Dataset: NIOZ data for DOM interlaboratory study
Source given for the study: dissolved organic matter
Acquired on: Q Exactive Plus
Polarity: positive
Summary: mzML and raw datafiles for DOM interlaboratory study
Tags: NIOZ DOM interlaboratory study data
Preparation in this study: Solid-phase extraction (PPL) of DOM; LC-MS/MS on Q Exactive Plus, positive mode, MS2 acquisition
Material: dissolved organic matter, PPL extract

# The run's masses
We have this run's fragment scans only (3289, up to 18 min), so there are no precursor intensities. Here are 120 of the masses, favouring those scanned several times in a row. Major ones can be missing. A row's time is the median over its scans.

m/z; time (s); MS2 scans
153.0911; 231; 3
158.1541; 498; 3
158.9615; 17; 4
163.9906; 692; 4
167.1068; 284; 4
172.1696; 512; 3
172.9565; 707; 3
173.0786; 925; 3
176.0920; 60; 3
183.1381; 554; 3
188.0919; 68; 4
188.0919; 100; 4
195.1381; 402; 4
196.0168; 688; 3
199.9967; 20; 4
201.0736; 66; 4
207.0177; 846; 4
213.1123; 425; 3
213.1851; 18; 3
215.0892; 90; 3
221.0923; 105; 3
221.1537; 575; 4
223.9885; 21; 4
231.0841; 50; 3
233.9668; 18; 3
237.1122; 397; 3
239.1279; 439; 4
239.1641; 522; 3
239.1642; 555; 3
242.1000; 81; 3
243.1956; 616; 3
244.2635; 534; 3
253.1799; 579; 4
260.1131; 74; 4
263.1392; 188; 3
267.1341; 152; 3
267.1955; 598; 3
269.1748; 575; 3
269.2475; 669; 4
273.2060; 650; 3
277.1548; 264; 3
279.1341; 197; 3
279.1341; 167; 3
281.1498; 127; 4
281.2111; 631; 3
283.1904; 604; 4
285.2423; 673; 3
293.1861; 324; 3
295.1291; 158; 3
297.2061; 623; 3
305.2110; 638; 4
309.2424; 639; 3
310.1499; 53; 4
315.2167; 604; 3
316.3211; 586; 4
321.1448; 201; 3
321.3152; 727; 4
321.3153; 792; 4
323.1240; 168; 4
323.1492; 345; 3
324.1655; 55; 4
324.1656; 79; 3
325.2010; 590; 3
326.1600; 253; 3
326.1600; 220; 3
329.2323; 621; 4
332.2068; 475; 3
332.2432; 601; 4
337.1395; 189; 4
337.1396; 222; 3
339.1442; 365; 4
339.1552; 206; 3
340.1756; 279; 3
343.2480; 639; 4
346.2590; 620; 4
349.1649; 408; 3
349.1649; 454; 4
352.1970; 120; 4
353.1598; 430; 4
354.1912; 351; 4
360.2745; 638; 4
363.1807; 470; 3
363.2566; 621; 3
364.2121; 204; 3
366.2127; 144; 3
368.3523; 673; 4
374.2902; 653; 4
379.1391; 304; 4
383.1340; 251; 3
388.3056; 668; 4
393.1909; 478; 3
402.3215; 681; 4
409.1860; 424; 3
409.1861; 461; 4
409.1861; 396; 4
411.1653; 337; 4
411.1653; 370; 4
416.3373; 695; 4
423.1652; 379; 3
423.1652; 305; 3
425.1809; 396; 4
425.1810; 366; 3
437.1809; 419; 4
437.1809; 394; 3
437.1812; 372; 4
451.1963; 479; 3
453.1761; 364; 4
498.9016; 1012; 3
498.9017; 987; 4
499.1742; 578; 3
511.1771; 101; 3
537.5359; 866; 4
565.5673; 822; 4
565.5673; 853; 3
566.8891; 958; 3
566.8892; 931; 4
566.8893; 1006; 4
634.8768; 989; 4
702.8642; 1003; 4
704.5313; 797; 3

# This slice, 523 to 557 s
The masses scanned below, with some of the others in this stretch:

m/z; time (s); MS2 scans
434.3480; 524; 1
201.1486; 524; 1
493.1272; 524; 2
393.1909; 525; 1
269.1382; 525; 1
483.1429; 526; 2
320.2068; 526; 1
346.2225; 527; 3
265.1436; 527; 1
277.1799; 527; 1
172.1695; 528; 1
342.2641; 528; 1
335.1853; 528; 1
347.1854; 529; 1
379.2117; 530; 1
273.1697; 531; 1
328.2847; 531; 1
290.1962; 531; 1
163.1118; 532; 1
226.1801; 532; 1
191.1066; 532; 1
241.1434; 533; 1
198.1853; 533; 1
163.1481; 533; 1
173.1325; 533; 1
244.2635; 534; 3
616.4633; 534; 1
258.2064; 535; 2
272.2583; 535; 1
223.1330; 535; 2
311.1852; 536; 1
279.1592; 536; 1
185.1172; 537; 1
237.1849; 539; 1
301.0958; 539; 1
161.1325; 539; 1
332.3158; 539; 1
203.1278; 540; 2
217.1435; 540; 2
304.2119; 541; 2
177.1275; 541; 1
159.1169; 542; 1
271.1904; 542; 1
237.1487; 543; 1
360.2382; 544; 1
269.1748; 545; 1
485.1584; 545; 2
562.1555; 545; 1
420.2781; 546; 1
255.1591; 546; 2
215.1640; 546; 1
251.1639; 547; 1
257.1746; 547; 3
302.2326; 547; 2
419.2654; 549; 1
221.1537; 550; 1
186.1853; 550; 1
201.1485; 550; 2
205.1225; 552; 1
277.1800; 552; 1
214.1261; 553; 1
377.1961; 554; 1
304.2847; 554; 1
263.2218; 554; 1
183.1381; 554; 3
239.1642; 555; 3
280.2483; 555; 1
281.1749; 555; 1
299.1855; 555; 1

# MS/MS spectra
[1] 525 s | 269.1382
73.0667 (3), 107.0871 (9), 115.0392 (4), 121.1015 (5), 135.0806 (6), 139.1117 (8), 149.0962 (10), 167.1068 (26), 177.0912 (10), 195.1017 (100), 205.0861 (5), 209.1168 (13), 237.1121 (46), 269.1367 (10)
C14H21O5+; most likely C14H20O5 as [M+H]+. No structure assigned.
Peak formulas, by exact mass:
  269.1367 precursor
  237.1121 C13H17O4+ (CH4O lost)
  205.0861 C12H13O3+
  195.1017 C11H15O3+ (C3H6O2 lost)
  177.0912 C11H13O2+ (C3H8O3 lost)
  167.1068 C10H15O2+
  149.0962 C10H13O+
  139.1117 C9H15O+
  135.0806 C9H11O+
  121.1015 C9H13+

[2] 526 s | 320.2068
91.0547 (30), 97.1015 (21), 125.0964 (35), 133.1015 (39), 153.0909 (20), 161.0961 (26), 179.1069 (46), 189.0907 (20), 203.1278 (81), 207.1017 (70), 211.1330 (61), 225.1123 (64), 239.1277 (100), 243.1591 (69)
C15H30NO6+; most likely C15H26O6 as [M+NH4]+. No structure assigned.
Peak formulas, by exact mass:
  243.1591 C13H23O4+ (C2H7NO2 lost)
  239.1277 C13H19O4+
  225.1123 C12H17O4+
  211.1330 C12H19O3+
  207.1017 C12H15O3+
  203.1278 C10H19O4+
  189.0907 C12H13O2+
  161.0961 C11H13O+
  153.0909 C9H13O2+
  133.1015 C10H13+
  125.0964 C8H13O+
  97.1015 C7H13+
  91.0547 C7H7+

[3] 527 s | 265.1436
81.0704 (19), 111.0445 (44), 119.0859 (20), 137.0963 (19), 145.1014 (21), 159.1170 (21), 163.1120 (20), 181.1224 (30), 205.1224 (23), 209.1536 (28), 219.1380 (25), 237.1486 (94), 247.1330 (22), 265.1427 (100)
Ion formula C15H21O4+; adduct and structure open.
Peak formulas, by exact mass:
  265.1427 precursor
  247.1330 C15H19O3+ (H2O lost)
  237.1486 C14H21O3+ (CO lost)
  219.1380 C14H19O2+ (CH2O2 lost)
  209.1536 C13H21O2+ (C2O2 lost)
  205.1224 C13H17O2+ (C2H4O2 lost)
  181.1224 C11H17O2+ (C4H4O2 lost)
  163.1120 C11H15O+
  159.1170 C12H15+
  145.1014 C11H13+
  137.0963 C9H13O+
  119.0859 C9H11+
  111.0445 C6H7O2+
  81.0704 C6H9+

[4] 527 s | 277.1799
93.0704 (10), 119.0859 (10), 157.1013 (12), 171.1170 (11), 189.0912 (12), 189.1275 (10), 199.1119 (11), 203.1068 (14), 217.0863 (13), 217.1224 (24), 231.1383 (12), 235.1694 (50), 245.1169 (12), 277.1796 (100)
Ion formula C17H25O3+; adduct and structure open.
Peak formulas, by exact mass:
  277.1796 precursor
  235.1694 C15H23O2+ (C2H2O lost)
  231.1383 C15H19O2+ (C2H6O lost)
  217.1224 C14H17O2+ (C3H8O lost)
  203.1068 C13H15O2+ (C4H10O lost)
  199.1119 C14H15O+
  189.1275 C13H17O+ (C4H8O2 lost)
  189.0912 C12H13O2+ (C5H12O lost)
  171.1170 C13H15+
  157.1013 C12H13+
  119.0859 C9H11+
  93.0704 C7H9+

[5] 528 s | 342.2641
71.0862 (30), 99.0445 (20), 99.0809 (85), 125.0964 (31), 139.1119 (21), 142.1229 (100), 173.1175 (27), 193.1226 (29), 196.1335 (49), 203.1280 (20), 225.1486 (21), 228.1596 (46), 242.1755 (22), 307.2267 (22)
Best ion formula, uncertain: C19H36NO4+.
Peak formulas, by exact mass:
  242.1755 C13H24NO3+
  228.1596 C12H22NO3+
  225.1486 C13H21O3+
  203.1280 C10H19O4+
  196.1335 C11H18NO2+
  173.1175 C9H17O3+
  142.1229 C8H16NO+
  139.1119 C9H15O+
  125.0964 C8H13O+
  99.0809 C6H11O+
  99.0445 C5H7O2+
  71.0862 C5H11+

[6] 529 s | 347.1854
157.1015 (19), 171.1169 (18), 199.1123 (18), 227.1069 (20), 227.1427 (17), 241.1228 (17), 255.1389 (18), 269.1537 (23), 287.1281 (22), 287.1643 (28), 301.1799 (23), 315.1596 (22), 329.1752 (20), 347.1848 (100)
Ion formula C20H27O5+; adduct and structure open.
Peak formulas, by exact mass:
  347.1848 precursor
  329.1752 C20H25O4+ (H2O lost)
  315.1596 C19H23O4+ (CH4O lost)
  301.1799 C19H25O3+ (CH2O2 lost)
  287.1643 C18H23O3+ (C2H4O2 lost)
  287.1281 C17H19O4+ (C3H8O lost)
  269.1537 C18H21O2+ (C2H6O3 lost)
  255.1389 C17H19O2+ (C3H8O3 lost)
  241.1228 C16H17O2+
  227.1069 C15H15O2+
  199.1123 C14H15O+
  171.1169 C13H15+
  157.1015 C12H13+

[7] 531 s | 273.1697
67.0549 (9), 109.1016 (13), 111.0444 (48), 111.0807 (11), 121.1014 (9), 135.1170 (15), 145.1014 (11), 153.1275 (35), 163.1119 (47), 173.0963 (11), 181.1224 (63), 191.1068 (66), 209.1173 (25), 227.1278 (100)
C14H25O5+; most likely C14H24O5 as [M+H]+. No structure assigned.
Peak formulas, by exact mass:
  227.1278 C12H19O4+ (C2H6O lost)
  209.1173 C12H17O3+
  191.1068 C12H15O2+
  181.1224 C11H17O2+ (C3H8O3 lost)
  173.0963 C12H13O+
  163.1119 C11H15O+
  153.1275 C10H17O+
  145.1014 C11H13+
  135.1170 C10H15+
  121.1014 C9H13+
  111.0807 C7H11O+
  111.0444 C6H7O2+
  109.1016 C8H13+
  67.0549 C5H7+

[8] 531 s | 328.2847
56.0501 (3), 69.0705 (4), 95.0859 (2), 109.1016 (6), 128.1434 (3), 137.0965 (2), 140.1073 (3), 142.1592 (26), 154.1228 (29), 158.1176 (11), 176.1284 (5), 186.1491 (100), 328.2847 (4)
Best ion formula, uncertain: C19H38NO3+.
Peak formulas, by exact mass:
  328.2847 precursor
  186.1491 C10H20NO2+
  176.1284 C8H18NO3+
  158.1176 C8H16NO2+
  154.1228 C9H16NO+
  142.1592 C9H20N+
  109.1016 C8H13+

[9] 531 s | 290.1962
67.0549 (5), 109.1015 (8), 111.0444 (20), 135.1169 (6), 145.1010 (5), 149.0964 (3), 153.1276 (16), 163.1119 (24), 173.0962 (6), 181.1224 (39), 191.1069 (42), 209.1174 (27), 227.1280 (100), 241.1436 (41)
Appears at about the same time as scan 7, and together they fit one molecule, C14H24O5, as [M+H]+ there and [M+NH4]+ here. The ion is then C14H28NO5+.
Peak formulas, by exact mass:
  227.1280 C12H19O4+
  209.1174 C12H17O3+
  191.1069 C12H15O2+
  181.1224 C11H17O2+
  173.0962 C12H13O+
  163.1119 C11H15O+
  153.1276 C10H17O+
  149.0964 C10H13O+
  145.1010 C11H13+
  135.1169 C10H15+
  111.0444 C6H7O2+
  109.1015 C8H13+

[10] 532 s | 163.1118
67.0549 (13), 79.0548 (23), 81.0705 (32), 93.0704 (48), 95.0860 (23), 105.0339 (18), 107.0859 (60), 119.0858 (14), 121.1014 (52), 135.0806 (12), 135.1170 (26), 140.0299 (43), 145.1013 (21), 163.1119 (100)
Ion formula C11H15O+; adduct and structure open.
Peak formulas, by exact mass:
  163.1119 precursor
  145.1013 C11H13+ (H2O lost)
  135.1170 C10H15+ (CO lost)
  135.0806 C9H11O+ (C2H4 lost)
  121.1014 C9H13+ (C2H2O lost)
  119.0858 C9H11+ (C2H4O lost)
  107.0859 C8H11+ (C3H4O lost)
  105.0339 C7H5O+ (C4H10 lost)
  95.0860 C7H11+ (C4H4O lost)
  93.0704 C7H9+ (C4H6O lost)
  81.0705 C6H9+ (C5H6O lost)
  79.0548 C6H7+ (C5H8O lost)
  67.0549 C5H7+ (C6H8O lost)

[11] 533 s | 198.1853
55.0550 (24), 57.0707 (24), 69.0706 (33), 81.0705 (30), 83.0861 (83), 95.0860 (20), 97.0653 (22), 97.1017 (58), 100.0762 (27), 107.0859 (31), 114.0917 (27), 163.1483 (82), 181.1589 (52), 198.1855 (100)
Ion formula C12H24NO+; adduct and structure open.
Peak formulas, by exact mass:
  198.1855 precursor
  181.1589 C12H21O+ (NH3 lost)
  163.1483 C12H19+ (H2O + NH3 lost)
  114.0917 C6H12NO+ (C6H12 lost)
  107.0859 C8H11+
  100.0762 C5H10NO+ (C7H14 lost)
  97.1017 C7H13+
  97.0653 C6H9O+
  95.0860 C7H11+
  83.0861 C6H11+
  81.0705 C6H9+
  69.0706 C5H9+
  57.0707 C4H9+
  55.0550 C4H7+

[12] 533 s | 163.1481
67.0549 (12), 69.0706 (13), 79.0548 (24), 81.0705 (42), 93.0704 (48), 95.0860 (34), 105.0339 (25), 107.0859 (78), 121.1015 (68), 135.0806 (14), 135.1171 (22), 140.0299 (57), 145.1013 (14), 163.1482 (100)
Ion formula C12H19+; adduct and structure open. May be an in-source fragment.
Peak formulas, by exact mass:
  163.1482 precursor
  135.1171 C10H15+ (C2H4 lost)
  121.1015 C9H13+ (C3H6 lost)
  107.0859 C8H11+ (C4H8 lost)
  95.0860 C7H11+ (C5H8 lost)
  93.0704 C7H9+ (C5H10 lost)
  81.0705 C6H9+ (C6H10 lost)
  79.0548 C6H7+ (C6H12 lost)
  69.0706 C5H9+ (C7H10 lost)
  67.0549 C5H7+ (C7H12 lost)

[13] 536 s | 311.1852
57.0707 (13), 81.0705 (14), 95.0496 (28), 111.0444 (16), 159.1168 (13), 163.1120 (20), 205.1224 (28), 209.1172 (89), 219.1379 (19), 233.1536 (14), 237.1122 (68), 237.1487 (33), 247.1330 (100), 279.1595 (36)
Ion formula C17H27O5+; adduct and structure open.
Peak formulas, by exact mass:
  279.1595 C16H23O4+ (CH4O lost)
  247.1330 C15H19O3+
  237.1487 C14H21O3+ (C3H6O2 lost)
  237.1122 C13H17O4+ (C4H10O lost)
  233.1536 C15H21O2+ (C2H6O3 lost)
  219.1379 C14H19O2+ (C3H8O3 lost)
  209.1172 C12H17O3+
  205.1224 C13H17O2+
  163.1120 C11H15O+
  159.1168 C12H15+
  111.0444 C6H7O2+
  95.0496 C6H7O+
  81.0705 C6H9+
  57.0707 C4H9+

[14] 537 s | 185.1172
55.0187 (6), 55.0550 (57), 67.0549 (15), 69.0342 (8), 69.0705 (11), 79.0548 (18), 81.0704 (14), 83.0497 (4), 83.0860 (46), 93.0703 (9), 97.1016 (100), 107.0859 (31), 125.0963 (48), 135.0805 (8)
Ion formula C10H17O3+; adduct and structure open.
Peak formulas, by exact mass:
  135.0805 C9H11O+
  125.0963 C8H13O+ (C2H4O2 lost)
  107.0859 C8H11+ (C2H6O3 lost)
  97.1016 C7H13+ (C3H4O3 lost)
  93.0703 C7H9+ (C3H8O3 lost)
  83.0860 C6H11+
  83.0497 C5H7O+
  81.0704 C6H9+
  79.0548 C6H7+
  69.0705 C5H9+
  69.0342 C4H5O+
  67.0549 C5H7+
  55.0550 C4H7+
  55.0187 C3H3O+

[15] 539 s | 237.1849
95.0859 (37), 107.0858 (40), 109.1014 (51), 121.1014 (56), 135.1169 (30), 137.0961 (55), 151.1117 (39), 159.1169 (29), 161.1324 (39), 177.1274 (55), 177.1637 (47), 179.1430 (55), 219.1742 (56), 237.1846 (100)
Ion formula C15H25O2+; adduct and structure open.
Peak formulas, by exact mass:
  237.1846 precursor
  219.1742 C15H23O+ (H2O lost)
  179.1430 C12H19O+ (C3H6O lost)
  177.1637 C13H21+ (C2H4O2 lost)
  177.1274 C12H17O+ (C3H8O lost)
  161.1324 C12H17+ (C3H8O2 lost)
  159.1169 C12H15+
  151.1117 C10H15O+ (C5H10O lost)
  137.0961 C9H13O+
  135.1169 C10H15+
  121.1014 C9H13+
  109.1014 C8H13+
  107.0858 C8H11+
  95.0859 C7H11+

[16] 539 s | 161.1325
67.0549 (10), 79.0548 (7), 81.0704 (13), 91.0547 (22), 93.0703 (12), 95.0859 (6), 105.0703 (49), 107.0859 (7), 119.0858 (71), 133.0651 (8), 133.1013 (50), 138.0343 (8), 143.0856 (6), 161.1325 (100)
Ion formula C12H17+; adduct and structure open.
Peak formulas, by exact mass:
  161.1325 precursor
  133.1013 C10H13+ (C2H4 lost)
  119.0858 C9H11+ (C3H6 lost)
  107.0859 C8H11+ (C4H6 lost)
  105.0703 C8H9+ (C4H8 lost)
  95.0859 C7H11+ (C5H6 lost)
  93.0703 C7H9+ (C5H8 lost)
  91.0547 C7H7+ (C5H10 lost)
  81.0704 C6H9+ (C6H8 lost)
  79.0548 C6H7+ (C6H10 lost)
  67.0549 C5H7+ (C7H10 lost)

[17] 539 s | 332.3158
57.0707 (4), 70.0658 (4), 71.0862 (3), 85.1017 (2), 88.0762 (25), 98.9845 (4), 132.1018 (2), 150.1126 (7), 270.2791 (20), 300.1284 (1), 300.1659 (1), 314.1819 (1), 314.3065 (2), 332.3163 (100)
C19H42NO3+; most likely C19H41NO3 as [M+H]+. No structure assigned.
Candidates, with the chance of each:
  0.16 CCCCCCCCCCCCCN(CCO)CCOCCO as [M+H]+ (in silico)
  0.05 tris(2-hydroxyethyl)-tridecylazanium, CCCCCCCCCCCCC[N+](CCO)(CCO)CCO as [M]+
  0.79 none of these
Peak formulas, by exact mass:
  332.3163 precursor
  314.3065 C19H40NO2+ (H2O lost)
  270.2791 C17H36NO+ (C2H6O2 lost)
  150.1126 C6H16NO3+
  132.1018 C6H14NO2+
  88.0762 C4H10NO+
  85.1017 C6H13+
  71.0862 C5H11+
  70.0658 C4H8N+
  57.0707 C4H9+

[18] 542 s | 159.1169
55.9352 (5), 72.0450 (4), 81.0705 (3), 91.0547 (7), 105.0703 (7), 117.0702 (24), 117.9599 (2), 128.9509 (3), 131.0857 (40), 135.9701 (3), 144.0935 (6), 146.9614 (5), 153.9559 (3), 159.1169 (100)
Ion formula C12H15+; adduct and structure open.
Peak formulas, by exact mass:
  159.1169 precursor
  144.0935 C11H12+•
  131.0857 C10H11+ (C2H4 lost)
  117.0702 C9H9+ (C3H6 lost)
  105.0703 C8H9+ (C4H6 lost)
  91.0547 C7H7+ (C5H8 lost)
  81.0705 C6H9+ (C6H6 lost)

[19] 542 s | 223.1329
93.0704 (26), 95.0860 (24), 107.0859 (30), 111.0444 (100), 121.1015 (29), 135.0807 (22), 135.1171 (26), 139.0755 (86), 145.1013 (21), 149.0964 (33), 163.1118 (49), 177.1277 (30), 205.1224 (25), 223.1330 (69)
Ion formula C13H19O3+; adduct and structure open.
Peak formulas, by exact mass:
  223.1330 precursor
  205.1224 C13H17O2+ (H2O lost)
  177.1277 C12H17O+ (CH2O2 lost)
  163.1118 C11H15O+ (C2H4O2 lost)
  149.0964 C10H13O+ (C3H6O2 lost)
  145.1013 C11H13+ (C2H6O3 lost)
  139.0755 C8H11O2+ (C5H8O lost)
  135.1171 C10H15+ (C3H4O3 lost)
  135.0807 C9H11O+ (C4H8O2 lost)
  121.1015 C9H13+
  111.0444 C6H7O2+
  107.0859 C8H11+
  95.0860 C7H11+
  93.0704 C7H9+

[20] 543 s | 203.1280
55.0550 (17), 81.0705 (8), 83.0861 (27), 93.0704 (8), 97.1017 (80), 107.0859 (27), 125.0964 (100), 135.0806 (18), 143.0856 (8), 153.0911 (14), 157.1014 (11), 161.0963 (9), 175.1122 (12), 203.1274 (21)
Ion formula C10H19O4+; adduct and structure open. May be an in-source fragment.
Peak formulas, by exact mass:
  203.1274 precursor
  153.0911 C9H13O2+
  135.0806 C9H11O+
  125.0964 C8H13O+ (C2H6O3 lost)
  107.0859 C8H11+
  97.1017 C7H13+
  93.0704 C7H9+
  83.0861 C6H11+
  81.0705 C6H9+
  55.0550 C4H7+

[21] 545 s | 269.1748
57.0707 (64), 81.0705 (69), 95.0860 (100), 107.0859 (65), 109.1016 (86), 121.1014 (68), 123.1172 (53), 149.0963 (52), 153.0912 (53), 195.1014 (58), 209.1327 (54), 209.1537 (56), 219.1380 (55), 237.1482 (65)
C15H25O4+; most likely C15H24O4 as [M+H]+. No structure assigned.
Candidates for C15H24O4 [M+H]+, with the chance of each:
  0.13 CCCCCCCCC1OC(=O)C(C)=C1C(=O)OC (in silico)
  0.12 methyl 2-[(3R,5R)-5-heptyl-2-oxooxolan-3-yl]prop-2-enoate, C=C(C(=O)OC)C1CC(CCCCCCC)OC1=O
  0.11 COC(=O)C1CC(C(C)C)(C(C)C)C2CC1C(=O)O2
  0.04 CCCCCCCC1OC(=O)C=C(C)C1C(=O)OC
  0.60 none of these
Peak formulas, by exact mass:
  219.1380 C14H19O2+
  209.1537 C13H21O2+ (C2H4O2 lost)
  195.1014 C11H15O3+ (C4H10O lost)
  153.0912 C9H13O2+
  149.0963 C10H13O+
  123.1172 C9H15+
  121.1014 C9H13+
  109.1016 C8H13+
  107.0859 C8H11+
  95.0860 C7H11+
  81.0705 C6H9+
  57.0707 C4H9+

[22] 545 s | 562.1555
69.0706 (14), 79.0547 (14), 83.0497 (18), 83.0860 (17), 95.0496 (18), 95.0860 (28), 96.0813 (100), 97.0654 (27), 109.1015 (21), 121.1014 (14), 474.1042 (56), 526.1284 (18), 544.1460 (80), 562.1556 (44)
Formula only (level 4): ion C26H28NO13+; adduct uncertain.
Peak formulas, by exact mass:
  562.1556 precursor
  544.1460 C26H26NO12+ (H2O lost)
  474.1042 C22H20NO11+ (C4H8O2 lost)
  121.1014 C9H13+
  109.1015 C8H13+
  97.0654 C6H9O+
  96.0813 C6H10N+
  95.0860 C7H11+
  95.0496 C6H7O+
  83.0860 C6H11+
  83.0497 C5H7O+
  79.0547 C6H7+
  69.0706 C5H9+

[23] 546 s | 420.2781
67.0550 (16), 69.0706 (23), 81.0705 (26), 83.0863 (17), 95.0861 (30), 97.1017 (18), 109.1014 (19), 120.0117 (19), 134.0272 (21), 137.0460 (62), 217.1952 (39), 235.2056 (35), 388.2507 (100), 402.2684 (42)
C21H42NO5S+; most likely C21H41NO5S as [M+H]+. No structure assigned.
Peak formulas, by exact mass:
  402.2684 C21H40NO4S+ (H2O lost)
  235.2056 C16H27O+
  217.1952 C16H25+
  134.0272 C4H8NO2S+
  120.0117 C3H6NO2S+
  109.1014 C8H13+
  97.1017 C7H13+
  95.0861 C7H11+
  83.0863 C6H11+
  81.0705 C6H9+
  69.0706 C5H9+
  67.0550 C5H7+

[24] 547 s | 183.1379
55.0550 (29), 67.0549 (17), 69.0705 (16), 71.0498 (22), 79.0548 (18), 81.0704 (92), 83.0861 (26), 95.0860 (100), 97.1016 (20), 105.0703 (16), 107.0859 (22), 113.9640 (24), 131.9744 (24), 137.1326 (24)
C11H19O2+; most likely C11H18O2 as [M+H]+. No structure assigned.
Peak formulas, by exact mass:
  137.1326 C10H17+ (CH2O2 lost)
  107.0859 C8H11+ (C3H8O2 lost)
  105.0703 C8H9+
  97.1016 C7H13+ (C4H6O2 lost)
  95.0860 C7H11+ (C4H8O2 lost)
  83.0861 C6H11+
  81.0704 C6H9+
  79.0548 C6H7+
  71.0498 C4H7O+
  69.0705 C5H9+
  67.0549 C5H7+
  55.0550 C4H7+

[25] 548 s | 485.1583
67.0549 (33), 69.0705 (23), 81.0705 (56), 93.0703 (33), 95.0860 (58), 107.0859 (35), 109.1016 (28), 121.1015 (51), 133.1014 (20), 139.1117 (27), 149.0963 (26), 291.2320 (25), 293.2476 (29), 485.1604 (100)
Best formula C24H30O8 as [M+K]+; not identified further.
Peak formulas, by exact mass:
  485.1604 precursor
  149.0963 C10H13O+
  139.1117 C9H15O+
  133.1014 C10H13+
  121.1015 C9H13+
  109.1016 C8H13+
  107.0859 C8H11+
  95.0860 C7H11+
  93.0703 C7H9+
  81.0705 C6H9+
  69.0705 C5H9+
  67.0549 C5H7+

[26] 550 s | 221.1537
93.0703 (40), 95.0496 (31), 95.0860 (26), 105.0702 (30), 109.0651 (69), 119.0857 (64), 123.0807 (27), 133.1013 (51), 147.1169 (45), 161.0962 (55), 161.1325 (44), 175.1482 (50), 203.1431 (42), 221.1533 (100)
Ion formula C14H21O2+; adduct and structure open.
Peak formulas, by exact mass:
  221.1533 precursor
  203.1431 C14H19O+ (H2O lost)
  175.1482 C13H19+ (CH2O2 lost)
  161.1325 C12H17+ (C2H4O2 lost)
  161.0962 C11H13O+ (C3H8O lost)
  147.1169 C11H15+ (C3H6O2 lost)
  133.1013 C10H13+ (C4H8O2 lost)
  123.0807 C8H11O+ (C6H10O lost)
  119.0857 C9H11+
  109.0651 C7H9O+
  105.0702 C8H9+
  95.0860 C7H11+
  95.0496 C6H7O+
  93.0703 C7H9+

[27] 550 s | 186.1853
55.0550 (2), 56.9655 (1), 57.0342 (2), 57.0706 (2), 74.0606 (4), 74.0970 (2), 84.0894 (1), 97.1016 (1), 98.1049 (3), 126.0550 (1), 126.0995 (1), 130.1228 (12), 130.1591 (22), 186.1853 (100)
C11H24NO+; most likely C11H23NO as [M+H]+. No structure assigned. Class: Carboxylic acids and derivatives.
Candidates for C11H23NO [M+H]+, with the chance of each:
  0.30 N,N-dibutylpropanamide, CCCCN(CCCC)C(=O)CC
  0.70 none of these
Peak formulas, by exact mass:
  186.1853 precursor
  130.1591 C8H20N+ (C3H4O lost)
  130.1228 C7H16NO+ (C4H8 lost)
  97.1016 C7H13+ (C4H11NO lost)
  74.0970 C4H12N+
  74.0606 C3H8NO+
  57.0706 C4H9+
  57.0342 C3H5O+
  55.0550 C4H7+

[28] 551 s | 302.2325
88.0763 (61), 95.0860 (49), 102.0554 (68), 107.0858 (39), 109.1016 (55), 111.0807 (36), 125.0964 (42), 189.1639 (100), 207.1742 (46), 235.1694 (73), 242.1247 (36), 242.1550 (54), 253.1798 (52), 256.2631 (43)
Ion formula C16H32NO4+; adduct and structure open.
Peak formulas, by exact mass:
  253.1798 C15H25O3+
  235.1694 C15H23O2+
  207.1742 C14H23O+
  189.1639 C14H21+
  125.0964 C8H13O+
  111.0807 C7H11O+
  109.1016 C8H13+
  107.0858 C8H11+
  102.0554 C4H8NO2+
  95.0860 C7H11+
  88.0763 C4H10NO+

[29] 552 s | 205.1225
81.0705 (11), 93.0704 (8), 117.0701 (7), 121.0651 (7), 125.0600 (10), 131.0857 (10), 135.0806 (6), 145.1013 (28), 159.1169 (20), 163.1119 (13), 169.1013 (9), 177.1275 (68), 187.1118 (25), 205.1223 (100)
Ion formula C13H17O2+; adduct and structure open.
Peak formulas, by exact mass:
  205.1223 precursor
  187.1118 C13H15O+ (H2O lost)
  177.1275 C12H17O+ (CO lost)
  169.1013 C13H13+ (2 H2O lost)
  163.1119 C11H15O+ (C2H2O lost)
  159.1169 C12H15+ (CH2O2 lost)
  145.1013 C11H13+ (C2H4O2 lost)
  135.0806 C9H11O+ (C4H6O lost)
  131.0857 C10H11+ (C3H6O2 lost)
  125.0600 C7H9O2+ (C6H8 lost)
  121.0651 C8H9O+ (C5H8O lost)
  117.0701 C9H9+ (C4H8O2 lost)
  93.0704 C7H9+
  81.0705 C6H9+

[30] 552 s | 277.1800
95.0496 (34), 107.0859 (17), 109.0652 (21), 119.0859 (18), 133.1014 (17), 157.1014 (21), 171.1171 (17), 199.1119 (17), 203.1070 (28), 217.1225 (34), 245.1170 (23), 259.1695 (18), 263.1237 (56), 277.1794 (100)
Ion formula C17H25O3+; adduct and structure open.
Peak formulas, by exact mass:
  277.1794 precursor
  259.1695 C17H23O2+ (H2O lost)
  217.1225 C14H17O2+ (C3H8O lost)
  203.1070 C13H15O2+ (C4H10O lost)
  199.1119 C14H15O+
  171.1171 C13H15+
  157.1014 C12H13+
  133.1014 C10H13+
  119.0859 C9H11+
  109.0652 C7H9O+
  107.0859 C8H11+
  95.0496 C6H7O+

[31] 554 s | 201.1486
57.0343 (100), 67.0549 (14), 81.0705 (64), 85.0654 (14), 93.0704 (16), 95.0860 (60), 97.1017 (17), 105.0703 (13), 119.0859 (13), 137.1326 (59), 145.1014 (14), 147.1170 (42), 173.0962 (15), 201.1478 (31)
C11H21O3+; most likely C11H20O3 as [M+H]+. No structure assigned.
Candidates for C11H20O3 [M+H]+, with the chance of each:
  0.18 8-propionyl caprylic acid, CCC(=O)CCCCCCCC(=O)O
  0.82 none of these
Peak formulas, by exact mass:
  201.1478 precursor
  147.1170 C11H15+ (3 H2O lost)
  137.1326 C10H17+ (CH2O2 + H2O lost)
  119.0859 C9H11+
  105.0703 C8H9+
  97.1017 C7H13+
  95.0860 C7H11+
  93.0704 C7H9+
  85.0654 C5H9O+
  81.0705 C6H9+
  67.0549 C5H7+
  57.0343 C3H5O+

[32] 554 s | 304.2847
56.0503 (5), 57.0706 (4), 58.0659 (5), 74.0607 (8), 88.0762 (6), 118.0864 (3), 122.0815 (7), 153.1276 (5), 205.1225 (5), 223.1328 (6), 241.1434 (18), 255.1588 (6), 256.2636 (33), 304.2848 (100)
Ion formula C17H38NO3+; adduct and structure open.
Candidates for C17H37NO3 [M+H]+, with the chance of each:
  0.39 N,N-bis(2-hydroxyethyl)tridecan-1-amine oxide, CCCCCCCCCCCCC[N+]([O-])(CCO)CCO
  0.61 none of these
Peak formulas, by exact mass:
  304.2848 precursor
  256.2636 C16H34NO+ (CH4O2 lost)
  153.1276 C10H17O+
  122.0815 C4H12NO3+
  118.0864 C5H12NO2+
  88.0762 C4H10NO+
  74.0607 C3H8NO+
  58.0659 C3H8N+
  57.0706 C4H9+
  56.0503 C3H6N+

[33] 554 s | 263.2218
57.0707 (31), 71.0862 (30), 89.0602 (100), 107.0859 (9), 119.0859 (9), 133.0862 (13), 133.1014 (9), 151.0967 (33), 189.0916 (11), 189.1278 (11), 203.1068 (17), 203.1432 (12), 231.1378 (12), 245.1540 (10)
Tentatively 2-[2-(2-octoxyethoxy)ethoxy]ethanol, CCCCCCCCOCCOCCOCCO or a related isomer (C14H30O4, [M+H]+). Class: Organooxygen compounds.
Candidates for C14H30O4 [M+H]+, with the chance of each:
  0.37 2-[2-(2-octoxyethoxy)ethoxy]ethanol, CCCCCCCCOCCOCCOCCO
  0.63 none of these
Peak formulas, by exact mass:
  151.0967 C6H15O4+
  133.1014 C10H13+
  119.0859 C9H11+
  107.0859 C8H11+
  71.0862 C5H11+
  57.0707 C4H9+

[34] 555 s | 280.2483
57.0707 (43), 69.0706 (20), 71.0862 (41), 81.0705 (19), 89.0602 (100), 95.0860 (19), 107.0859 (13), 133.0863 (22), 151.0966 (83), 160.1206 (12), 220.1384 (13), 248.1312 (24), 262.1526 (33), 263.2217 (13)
Elutes with scan 33, and together they fit one molecule, C14H30O4, as [M+H]+ there and [M+NH4]+ here. That would make the ion C14H34NO4+.
Peak formulas, by exact mass:
  263.2217 C14H31O4+ (NH3 lost)
  151.0966 C6H15O4+
  107.0859 C8H11+
  95.0860 C7H11+
  81.0705 C6H9+
  71.0862 C5H11+
  69.0706 C5H9+
  57.0707 C4H9+

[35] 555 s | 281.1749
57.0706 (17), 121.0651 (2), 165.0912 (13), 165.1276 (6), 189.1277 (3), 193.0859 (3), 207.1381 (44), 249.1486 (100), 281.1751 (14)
Ion formula C16H25O4+; adduct and structure open.
Peak formulas, by exact mass:
  281.1751 precursor
  249.1486 C15H21O3+ (CH4O lost)
  207.1381 C13H19O2+ (C3H6O2 lost)
  165.1276 C11H17O+
  165.0912 C10H13O2+
  57.0706 C4H9+

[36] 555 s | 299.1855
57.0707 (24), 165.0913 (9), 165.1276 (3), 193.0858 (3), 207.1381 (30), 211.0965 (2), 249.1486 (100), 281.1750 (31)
C16H27O5+; most likely C16H26O5 as [M+H]+. No structure assigned.
Peak formulas, by exact mass:
  281.1750 C16H25O4+ (H2O lost)
  249.1486 C15H21O3+
  207.1381 C13H19O2+ (C3H8O3 lost)
  165.0913 C10H13O2+
  57.0707 C4H9+

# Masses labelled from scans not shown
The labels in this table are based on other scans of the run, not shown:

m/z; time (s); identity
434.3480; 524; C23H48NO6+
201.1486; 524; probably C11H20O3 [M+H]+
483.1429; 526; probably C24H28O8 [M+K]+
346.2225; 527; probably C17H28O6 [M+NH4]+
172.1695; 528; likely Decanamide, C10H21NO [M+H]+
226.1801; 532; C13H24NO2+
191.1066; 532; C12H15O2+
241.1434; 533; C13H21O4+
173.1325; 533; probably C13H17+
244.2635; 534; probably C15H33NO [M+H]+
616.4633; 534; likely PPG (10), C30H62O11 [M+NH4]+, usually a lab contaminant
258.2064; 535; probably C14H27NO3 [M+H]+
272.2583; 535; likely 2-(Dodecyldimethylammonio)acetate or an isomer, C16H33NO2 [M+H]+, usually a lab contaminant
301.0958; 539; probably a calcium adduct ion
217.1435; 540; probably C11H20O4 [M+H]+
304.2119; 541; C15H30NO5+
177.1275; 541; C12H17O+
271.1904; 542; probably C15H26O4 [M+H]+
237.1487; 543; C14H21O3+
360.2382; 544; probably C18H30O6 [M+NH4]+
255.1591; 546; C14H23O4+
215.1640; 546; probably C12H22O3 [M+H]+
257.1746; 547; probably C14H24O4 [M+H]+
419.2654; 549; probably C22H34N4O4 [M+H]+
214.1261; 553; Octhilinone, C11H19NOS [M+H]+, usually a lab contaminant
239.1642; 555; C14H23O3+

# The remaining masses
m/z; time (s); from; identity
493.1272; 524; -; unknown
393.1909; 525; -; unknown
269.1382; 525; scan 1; probably C14H20O5 [M+H]+
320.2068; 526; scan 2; probably C15H26O6 [M+NH4]+
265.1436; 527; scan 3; C15H21O4+
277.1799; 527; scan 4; C17H25O3+
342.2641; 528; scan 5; tentatively C19H36NO4+
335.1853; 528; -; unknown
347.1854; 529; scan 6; C20H27O5+
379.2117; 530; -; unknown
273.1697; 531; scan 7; probably C14H24O5 [M+H]+
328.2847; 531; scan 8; tentatively C19H38NO3+
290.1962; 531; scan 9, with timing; probably [M+NH4]+ of the molecule that gives 273.1697 (C14H24O5)
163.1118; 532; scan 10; C11H15O+
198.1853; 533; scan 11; C12H24NO+
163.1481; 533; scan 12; C12H19+
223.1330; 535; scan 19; C13H19O3+
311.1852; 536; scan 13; C17H27O5+
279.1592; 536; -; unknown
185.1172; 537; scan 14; C10H17O3+
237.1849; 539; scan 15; C15H25O2+
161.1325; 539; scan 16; C12H17+
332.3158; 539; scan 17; probably C19H41NO3 [M+H]+
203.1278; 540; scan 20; C10H19O4+
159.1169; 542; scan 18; C12H15+
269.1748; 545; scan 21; probably C15H24O4 [M+H]+
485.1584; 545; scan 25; probably C24H30O8 [M+K]+
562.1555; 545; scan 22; C26H28NO13+
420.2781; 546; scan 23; probably C21H41NO5S [M+H]+
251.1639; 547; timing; probably [M+H-H2O]+ of the molecule that gives 269.1748 (C15H24O4)
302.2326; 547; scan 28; C16H32NO4+
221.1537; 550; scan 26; C14H21O2+
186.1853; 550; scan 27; probably C11H23NO [M+H]+
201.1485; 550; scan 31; probably C11H20O3 [M+H]+
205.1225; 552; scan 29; C13H17O2+
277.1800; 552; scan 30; C17H25O3+
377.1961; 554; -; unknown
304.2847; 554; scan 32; C17H38NO3+
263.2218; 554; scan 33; tentatively 2-[2-(2-octoxyethoxy)ethoxy]ethanol or an isomer, C14H30O4 [M+H]+, usually a lab contaminant
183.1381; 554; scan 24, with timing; probably [M+H-H2O]+ of the molecule that gives 201.1485 (C11H20O3)
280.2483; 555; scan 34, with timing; probably [M+NH4]+ of the molecule that gives 263.2218 (tentatively 2-[2-(2-octoxyethoxy)ethoxy]ethanol or an isomer), usually a lab contaminant
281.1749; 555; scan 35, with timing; probably [M+H-H2O]+ of the molecule that gives 299.1855 (C16H26O5)
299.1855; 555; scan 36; probably C16H26O5 [M+H]+

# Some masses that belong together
- At 531 s, 2 masses probably come from one molecule, C14H24O5: 273.1697 [M+H]+ and 290.1962 [M+NH4]+.
- At 545 s, 2 masses probably come from one molecule, C15H24O4: 269.1748 [M+H]+ and 251.1639 [M+H-H2O]+.
- At 550 s, 2 masses probably come from one molecule, C11H20O3: 201.1485 [M+H]+ and 183.1381 [M+H-H2O]+.
- At 554 s, 2 masses probably come from one molecule, tentatively 2-[2-(2-octoxyethoxy)ethoxy]ethanol or an isomer (C14H30O4), usually a lab contaminant: 263.2218 [M+H]+ and 280.2483 [M+NH4]+.
- At 555 s, 2 masses probably come from one molecule, C16H26O5: 299.1855 [M+H]+ and 281.1749 [M+H-H2O]+.